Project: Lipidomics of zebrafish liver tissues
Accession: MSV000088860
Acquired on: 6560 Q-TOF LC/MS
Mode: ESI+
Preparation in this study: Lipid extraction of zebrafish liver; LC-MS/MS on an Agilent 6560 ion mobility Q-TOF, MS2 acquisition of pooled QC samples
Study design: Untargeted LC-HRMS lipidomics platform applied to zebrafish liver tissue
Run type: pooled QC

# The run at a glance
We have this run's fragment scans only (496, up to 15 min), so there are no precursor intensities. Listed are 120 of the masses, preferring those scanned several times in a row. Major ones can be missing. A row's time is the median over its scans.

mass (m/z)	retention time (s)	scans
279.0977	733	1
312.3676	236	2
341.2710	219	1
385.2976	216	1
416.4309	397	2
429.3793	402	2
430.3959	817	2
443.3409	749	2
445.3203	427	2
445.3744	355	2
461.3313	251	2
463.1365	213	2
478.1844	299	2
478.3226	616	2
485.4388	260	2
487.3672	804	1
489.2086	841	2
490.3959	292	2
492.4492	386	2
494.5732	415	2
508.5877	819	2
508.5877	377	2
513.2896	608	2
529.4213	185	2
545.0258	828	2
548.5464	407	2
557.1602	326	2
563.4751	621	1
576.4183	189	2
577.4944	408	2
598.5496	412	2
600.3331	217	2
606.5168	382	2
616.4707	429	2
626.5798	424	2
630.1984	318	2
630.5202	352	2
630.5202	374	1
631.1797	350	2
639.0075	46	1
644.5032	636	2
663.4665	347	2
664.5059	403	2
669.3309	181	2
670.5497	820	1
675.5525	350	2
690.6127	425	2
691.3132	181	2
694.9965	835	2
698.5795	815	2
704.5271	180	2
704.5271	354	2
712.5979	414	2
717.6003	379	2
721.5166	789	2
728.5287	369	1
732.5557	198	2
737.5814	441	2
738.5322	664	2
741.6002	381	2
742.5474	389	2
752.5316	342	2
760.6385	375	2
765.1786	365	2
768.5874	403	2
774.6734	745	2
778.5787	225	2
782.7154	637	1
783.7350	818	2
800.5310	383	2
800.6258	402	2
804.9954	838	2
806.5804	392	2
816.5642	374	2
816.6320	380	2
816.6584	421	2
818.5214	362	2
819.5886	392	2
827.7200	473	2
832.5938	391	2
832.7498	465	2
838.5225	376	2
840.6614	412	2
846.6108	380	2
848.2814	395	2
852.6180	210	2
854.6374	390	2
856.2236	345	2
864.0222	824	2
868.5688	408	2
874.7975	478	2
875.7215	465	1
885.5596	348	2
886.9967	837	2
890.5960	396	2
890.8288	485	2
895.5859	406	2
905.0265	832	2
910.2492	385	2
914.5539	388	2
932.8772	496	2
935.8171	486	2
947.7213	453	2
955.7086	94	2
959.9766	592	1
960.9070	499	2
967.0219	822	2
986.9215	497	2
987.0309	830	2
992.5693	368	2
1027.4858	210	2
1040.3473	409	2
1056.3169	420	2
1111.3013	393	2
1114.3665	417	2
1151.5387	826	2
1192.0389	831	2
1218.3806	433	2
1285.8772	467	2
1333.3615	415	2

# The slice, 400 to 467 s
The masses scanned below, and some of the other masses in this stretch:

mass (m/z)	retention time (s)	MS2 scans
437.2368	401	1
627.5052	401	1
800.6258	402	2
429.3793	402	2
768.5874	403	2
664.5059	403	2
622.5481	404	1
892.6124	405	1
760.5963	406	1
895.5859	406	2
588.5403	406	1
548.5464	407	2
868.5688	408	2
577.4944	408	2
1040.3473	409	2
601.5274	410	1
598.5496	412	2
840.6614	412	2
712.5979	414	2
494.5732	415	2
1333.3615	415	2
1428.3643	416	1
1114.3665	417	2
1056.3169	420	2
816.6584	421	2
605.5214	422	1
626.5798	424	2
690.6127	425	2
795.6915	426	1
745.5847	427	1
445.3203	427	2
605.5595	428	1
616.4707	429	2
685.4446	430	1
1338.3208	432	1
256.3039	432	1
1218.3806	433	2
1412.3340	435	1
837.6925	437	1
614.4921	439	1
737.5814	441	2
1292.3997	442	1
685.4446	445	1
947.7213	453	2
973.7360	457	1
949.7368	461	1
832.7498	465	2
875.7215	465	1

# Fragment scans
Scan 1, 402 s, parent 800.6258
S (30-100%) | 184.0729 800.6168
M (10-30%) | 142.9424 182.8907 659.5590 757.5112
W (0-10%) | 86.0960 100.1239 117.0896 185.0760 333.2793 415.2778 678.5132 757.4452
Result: The ion is C45H87NO8P+. Likely class: Glycerophospholipids.
Peak formulas, by exact mass:
86.0960: C5H12N+
184.0729: C5H15NO4P+
333.2793: C22H37O2+
659.5590: C42H75O5+
800.6168: C45H87NO8P+ precursor

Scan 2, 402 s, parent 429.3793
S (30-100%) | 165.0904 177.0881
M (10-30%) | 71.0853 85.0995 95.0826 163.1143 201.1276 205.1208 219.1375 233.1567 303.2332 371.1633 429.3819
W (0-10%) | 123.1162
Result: Ion C29H49O2+, likely [M+H]+ of C29H48O2; structure open. A better scan would help confirm this.
Candidates for C29H48O2 [M+H]+, with the chance of each:
C=C(C)CCCC(C)CCCC(C)CCCC1(C)CCc2c(C)c(O)c(C)c(C)c2O1 0.25
C=C(C)C(CCC(C)CCCC(C)C)CCC1(C)CCc2c(C)c(O)c(C)c(C)c2O1 0.04
something else 0.71
Peak formulas, by exact mass:
71.0853: C5H11+
123.1162: C9H15+
165.0904: C10H13O2+
201.1276: C14H17O+
205.1208: C13H17O2+
219.1375: C14H19O2+
303.2332: C20H31O2+

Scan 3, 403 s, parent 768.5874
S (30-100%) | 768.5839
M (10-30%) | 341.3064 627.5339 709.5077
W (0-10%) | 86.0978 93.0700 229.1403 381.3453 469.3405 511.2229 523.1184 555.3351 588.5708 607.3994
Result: Mass differences fit C3H9N to 709.5077. Low-mass fragments fit 93.0700 C7H9+. Formula: undetermined. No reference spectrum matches.

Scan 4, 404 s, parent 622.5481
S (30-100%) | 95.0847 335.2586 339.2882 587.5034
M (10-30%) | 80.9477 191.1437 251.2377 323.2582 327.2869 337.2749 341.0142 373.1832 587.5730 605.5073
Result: DG 35:3, C38H68O5, [M+NH4]+; diacylglycerol by its class-specific fragments. Sum composition; the individual chains are not resolved.
Peak formulas, by exact mass:
95.0847: C7H11+
191.1437: C13H19O+
251.2377: C17H31O+
323.2582: C20H35O3+
327.2869: C20H39O3+
335.2586: C21H35O3+
337.2749: C21H37O3+
339.2882: C21H39O3+
587.5034: C38H67O4+

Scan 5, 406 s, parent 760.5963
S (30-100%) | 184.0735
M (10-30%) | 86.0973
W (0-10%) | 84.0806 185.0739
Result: The ion is C42H83NO8P+.
Peak formulas, by exact mass:
84.0806: C5H10N+
86.0973: C5H12N+
184.0735: C5H15NO4P+

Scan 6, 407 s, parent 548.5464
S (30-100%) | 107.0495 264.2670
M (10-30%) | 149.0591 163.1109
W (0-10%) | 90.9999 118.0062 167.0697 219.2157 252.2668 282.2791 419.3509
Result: [M+H-H2O]+ of Cer 18:1;O2/18:0, C36H71NO3 (rule-based lipid annotation).
Peak formulas, by exact mass:
107.0495: C7H7O+
163.1109: C11H15O+
252.2668: C17H34N+
264.2670: C18H34N+
282.2791: C18H36NO+

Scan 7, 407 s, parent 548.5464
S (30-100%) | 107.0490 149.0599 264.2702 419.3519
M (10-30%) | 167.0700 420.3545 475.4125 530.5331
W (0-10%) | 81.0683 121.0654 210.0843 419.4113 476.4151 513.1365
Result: [M+H-H2O]+ of Cer 18:1;O2/18:0, C36H71NO3 (rule-based lipid annotation).
Peak formulas, by exact mass:
107.0490: C7H7O+
121.0654: C8H9O+

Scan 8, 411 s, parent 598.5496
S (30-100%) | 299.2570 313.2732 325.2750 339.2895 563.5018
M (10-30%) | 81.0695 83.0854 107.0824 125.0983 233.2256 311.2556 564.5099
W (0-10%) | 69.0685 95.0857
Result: Ion C36H72NO5+, likely [M+NH4]+ of C36H68O5; structure open.
Peak formulas, by exact mass:
81.0695: C6H9+
83.0854: C6H11+
95.0857: C7H11+
233.2256: C17H29+
299.2570: C18H35O3+
313.2732: C19H37O3+
325.2750: C20H37O3+
339.2895: C21H39O3+
563.5018: C36H67O4+

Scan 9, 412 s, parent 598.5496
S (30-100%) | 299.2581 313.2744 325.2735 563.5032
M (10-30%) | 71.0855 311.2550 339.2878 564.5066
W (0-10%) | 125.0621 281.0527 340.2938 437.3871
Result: Ion C36H72NO5+, likely [M+NH4]+ of C36H68O5; structure open. Likely class: Glycerolipids.
Peak formulas, by exact mass:
71.0855: C5H11+
299.2581: C18H35O3+
313.2744: C19H37O3+
325.2735: C20H37O3+
339.2878: C21H39O3+
563.5032: C36H67O4+

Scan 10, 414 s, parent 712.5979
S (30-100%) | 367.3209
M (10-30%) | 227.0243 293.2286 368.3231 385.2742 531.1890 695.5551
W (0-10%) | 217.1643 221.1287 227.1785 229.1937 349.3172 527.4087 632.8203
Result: Ion formula probably C45H78NO5+.
Peak formulas, by exact mass:
227.1785: C17H23+
229.1937: C17H25+
367.3209: C23H43O3+
385.2742: C25H37O3+
527.4087: C34H55O4+

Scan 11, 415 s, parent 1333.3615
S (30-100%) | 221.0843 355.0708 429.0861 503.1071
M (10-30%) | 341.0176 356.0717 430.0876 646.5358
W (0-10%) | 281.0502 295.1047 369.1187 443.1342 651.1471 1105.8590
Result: Reads as siloxane background ion.

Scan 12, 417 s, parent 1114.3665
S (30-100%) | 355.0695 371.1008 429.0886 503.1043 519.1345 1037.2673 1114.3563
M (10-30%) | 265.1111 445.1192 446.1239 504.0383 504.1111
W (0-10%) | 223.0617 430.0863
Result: Reads as siloxane background ion.

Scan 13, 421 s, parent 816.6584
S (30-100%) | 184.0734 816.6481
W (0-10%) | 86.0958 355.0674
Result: [M+H]+ of PC 38:1, C46H90NO8P (rule-based lipid annotation). Only the total of carbons and double bonds is known.
Peak formulas, by exact mass:
86.0958: C5H12N+
184.0734: C5H15NO4P+
816.6481: C46H91NO8P+ precursor

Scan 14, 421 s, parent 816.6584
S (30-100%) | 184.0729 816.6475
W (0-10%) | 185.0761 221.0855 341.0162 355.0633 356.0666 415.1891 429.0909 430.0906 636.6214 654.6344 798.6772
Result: Level 3: PC 38:1 | C46H90NO8P | [M+H]+. Sum composition; the individual chains are not resolved.
Peak formulas, by exact mass:
184.0729: C5H15NO4P+
816.6475: C46H91NO8P+ precursor

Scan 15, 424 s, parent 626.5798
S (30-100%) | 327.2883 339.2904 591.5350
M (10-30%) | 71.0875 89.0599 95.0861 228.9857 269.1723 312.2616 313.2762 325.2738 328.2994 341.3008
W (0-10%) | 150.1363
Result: Lipid: DG 17:0_18:1 (C38H72O5, [M+NH4]+).
Peak formulas, by exact mass:
95.0861: C7H11+
313.2762: C22H35N+•
325.2738: C20H37O3+
327.2883: C20H39O3+
328.2994: C23H38N+
339.2904: C21H39O3+
591.5350: C38H71O4+

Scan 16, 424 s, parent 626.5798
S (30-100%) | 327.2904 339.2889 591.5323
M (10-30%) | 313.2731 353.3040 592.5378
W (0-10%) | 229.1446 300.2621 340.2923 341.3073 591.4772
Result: The fragments point to diacylglycerol: DG 17:0_18:1, C38H72O5, [M+NH4]+.
Peak formulas, by exact mass:
229.1446: C12H21O4+
313.2731: C19H37O3+
327.2904: C20H39O3+
339.2889: C21H39O3+
353.3040: C22H41O3+
591.5323: C38H71O4+

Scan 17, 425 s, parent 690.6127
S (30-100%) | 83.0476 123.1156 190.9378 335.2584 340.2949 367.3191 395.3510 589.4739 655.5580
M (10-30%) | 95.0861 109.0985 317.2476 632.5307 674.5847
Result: Ion C43H80NO5+, likely [M+NH4]+ of C43H76O5; structure open. A better scan would help confirm this.
Peak formulas, by exact mass:
95.0861: C7H11+
123.1156: C9H15+
317.2476: C21H33O2+
335.2584: C21H35O3+
367.3191: C23H43O3+
395.3510: C25H47O3+
674.5847: C43H78O5+•

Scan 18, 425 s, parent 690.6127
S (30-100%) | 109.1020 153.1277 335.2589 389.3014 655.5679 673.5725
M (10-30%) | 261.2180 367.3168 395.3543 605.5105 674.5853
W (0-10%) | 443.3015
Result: Ion C43H80NO5+, likely [M+NH4]+ of C43H76O5; structure open.
Peak formulas, by exact mass:
109.1020: C8H13+
153.1277: C10H17O+
335.2589: C21H35O3+
605.5105: C38H69O5+
655.5679: C43H75O4+
673.5725: C43H77O5+
674.5853: C43H78O5+•

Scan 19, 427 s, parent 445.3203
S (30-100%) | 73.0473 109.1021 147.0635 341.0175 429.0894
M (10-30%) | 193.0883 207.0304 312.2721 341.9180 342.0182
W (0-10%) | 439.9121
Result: Reads as siloxane background ion.

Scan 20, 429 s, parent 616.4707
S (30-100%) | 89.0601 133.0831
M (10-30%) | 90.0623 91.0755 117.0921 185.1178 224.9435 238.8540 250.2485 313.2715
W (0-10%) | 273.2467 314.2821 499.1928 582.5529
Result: Low-mass fragments fit 91.0755 C4H11O2+, 89.0601 C4H9O2+. Formula: undetermined. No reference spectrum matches.

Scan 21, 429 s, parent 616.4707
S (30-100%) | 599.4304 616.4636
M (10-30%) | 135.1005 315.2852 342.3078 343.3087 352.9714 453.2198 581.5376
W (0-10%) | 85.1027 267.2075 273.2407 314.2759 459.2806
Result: Low-mass fragments fit 135.1005 C6H15O3+. Formula: undetermined. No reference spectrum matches.

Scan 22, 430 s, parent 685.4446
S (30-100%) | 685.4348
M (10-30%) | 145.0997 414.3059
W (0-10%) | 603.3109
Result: Ion formula probably C42H63NaO4P+. This ion alone may not settle the call.

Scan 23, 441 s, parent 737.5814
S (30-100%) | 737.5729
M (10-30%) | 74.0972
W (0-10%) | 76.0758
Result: Ion formula probably C42H82NaO6S+. This ion alone may not settle the call.

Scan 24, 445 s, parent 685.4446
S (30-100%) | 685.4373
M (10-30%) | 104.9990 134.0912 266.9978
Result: Ion formula probably C42H63NaO4P+. This ion alone may not settle the call.

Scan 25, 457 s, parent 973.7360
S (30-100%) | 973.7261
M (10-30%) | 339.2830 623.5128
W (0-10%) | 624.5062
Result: The ion is C63H98NaO6+. This ion alone may not settle the call.

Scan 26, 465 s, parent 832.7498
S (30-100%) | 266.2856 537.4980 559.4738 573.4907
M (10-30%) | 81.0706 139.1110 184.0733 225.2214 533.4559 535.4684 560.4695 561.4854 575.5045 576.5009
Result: Ion formula probably C52H98NO6+. Likely class: Glycerolipids.
Peak formulas, by exact mass:
81.0706: C6H9+
139.1110: C9H15O+
225.2214: C15H29O+
266.2856: C18H36N+
533.4559: C34H61O4+
535.4684: C34H63O4+
559.4738: C36H63O4+
560.4695: C35H62NO4+
561.4854: C36H65O4+
573.4907: C37H65O4+
575.5045: C37H67O4+
576.5009: C36H66NO4+

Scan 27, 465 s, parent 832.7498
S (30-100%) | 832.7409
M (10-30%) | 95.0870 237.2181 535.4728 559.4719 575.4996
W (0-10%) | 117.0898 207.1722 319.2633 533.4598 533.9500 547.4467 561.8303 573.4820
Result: [M+NH4]+ of TG 49:3, C52H94O6 (rule-based lipid annotation). Only the total of carbons and double bonds is known.
Peak formulas, by exact mass:
117.0898: C6H13O2+
319.2633: C21H35O2+
535.4728: C34H63O4+
559.4719: C36H63O4+
575.4996: C37H67O4+
832.7409: C52H98NO6+ precursor

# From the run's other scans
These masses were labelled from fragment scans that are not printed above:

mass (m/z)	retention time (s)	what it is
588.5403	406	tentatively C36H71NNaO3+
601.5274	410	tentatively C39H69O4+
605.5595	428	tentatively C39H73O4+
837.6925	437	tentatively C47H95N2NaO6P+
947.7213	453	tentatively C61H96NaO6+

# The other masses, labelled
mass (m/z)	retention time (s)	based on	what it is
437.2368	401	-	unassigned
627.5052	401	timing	probably [M+Na]+ of the molecule that gives 622.5481 (DG 35:3)
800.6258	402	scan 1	C45H87NO8P+
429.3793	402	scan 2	probably C29H48O2 [M+H]+
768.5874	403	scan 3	unassigned
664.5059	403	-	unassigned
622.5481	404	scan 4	DG 35:3, C38H68O5 [M+NH4]+
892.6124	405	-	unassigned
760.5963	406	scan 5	C42H83NO8P+
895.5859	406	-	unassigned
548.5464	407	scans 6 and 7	Cer 18:1;O2/18:0, C36H71NO3 [M+H-H2O]+
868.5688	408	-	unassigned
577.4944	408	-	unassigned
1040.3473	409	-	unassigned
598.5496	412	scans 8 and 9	probably C36H68O5 [M+NH4]+
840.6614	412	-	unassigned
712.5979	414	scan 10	tentatively C45H78NO5+
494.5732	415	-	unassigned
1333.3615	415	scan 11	probably a siloxane background ion
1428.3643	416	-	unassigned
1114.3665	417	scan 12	probably a siloxane background ion
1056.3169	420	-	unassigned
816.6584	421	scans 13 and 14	PC 38:1, C46H90NO8P [M+H]+
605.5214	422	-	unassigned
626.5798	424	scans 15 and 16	DG 17:0_18:1, C38H72O5 [M+NH4]+
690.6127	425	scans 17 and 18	probably C43H76O5 [M+NH4]+
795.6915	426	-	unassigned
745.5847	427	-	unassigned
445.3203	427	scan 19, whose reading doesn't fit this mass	unassigned
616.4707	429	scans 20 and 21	unassigned
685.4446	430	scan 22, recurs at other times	tentatively C42H63NaO4P+ (perhaps background, or a peak's tail)
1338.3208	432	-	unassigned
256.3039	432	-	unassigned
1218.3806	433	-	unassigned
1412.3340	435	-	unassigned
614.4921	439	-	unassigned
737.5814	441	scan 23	tentatively C42H82NaO6S+
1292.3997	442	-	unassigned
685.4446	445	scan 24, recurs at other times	tentatively C42H63NaO4P+ (perhaps background, or a peak's tail)
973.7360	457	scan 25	probably C63H98NaO6+
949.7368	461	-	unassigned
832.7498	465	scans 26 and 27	TG 49:3, C52H94O6 [M+NH4]+
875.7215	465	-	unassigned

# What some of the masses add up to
- At 404 s, 2 masses probably come from one molecule, DG 35:3 (C38H68O5): 622.5481 [M+NH4]+ and 627.5052 [M+Na]+.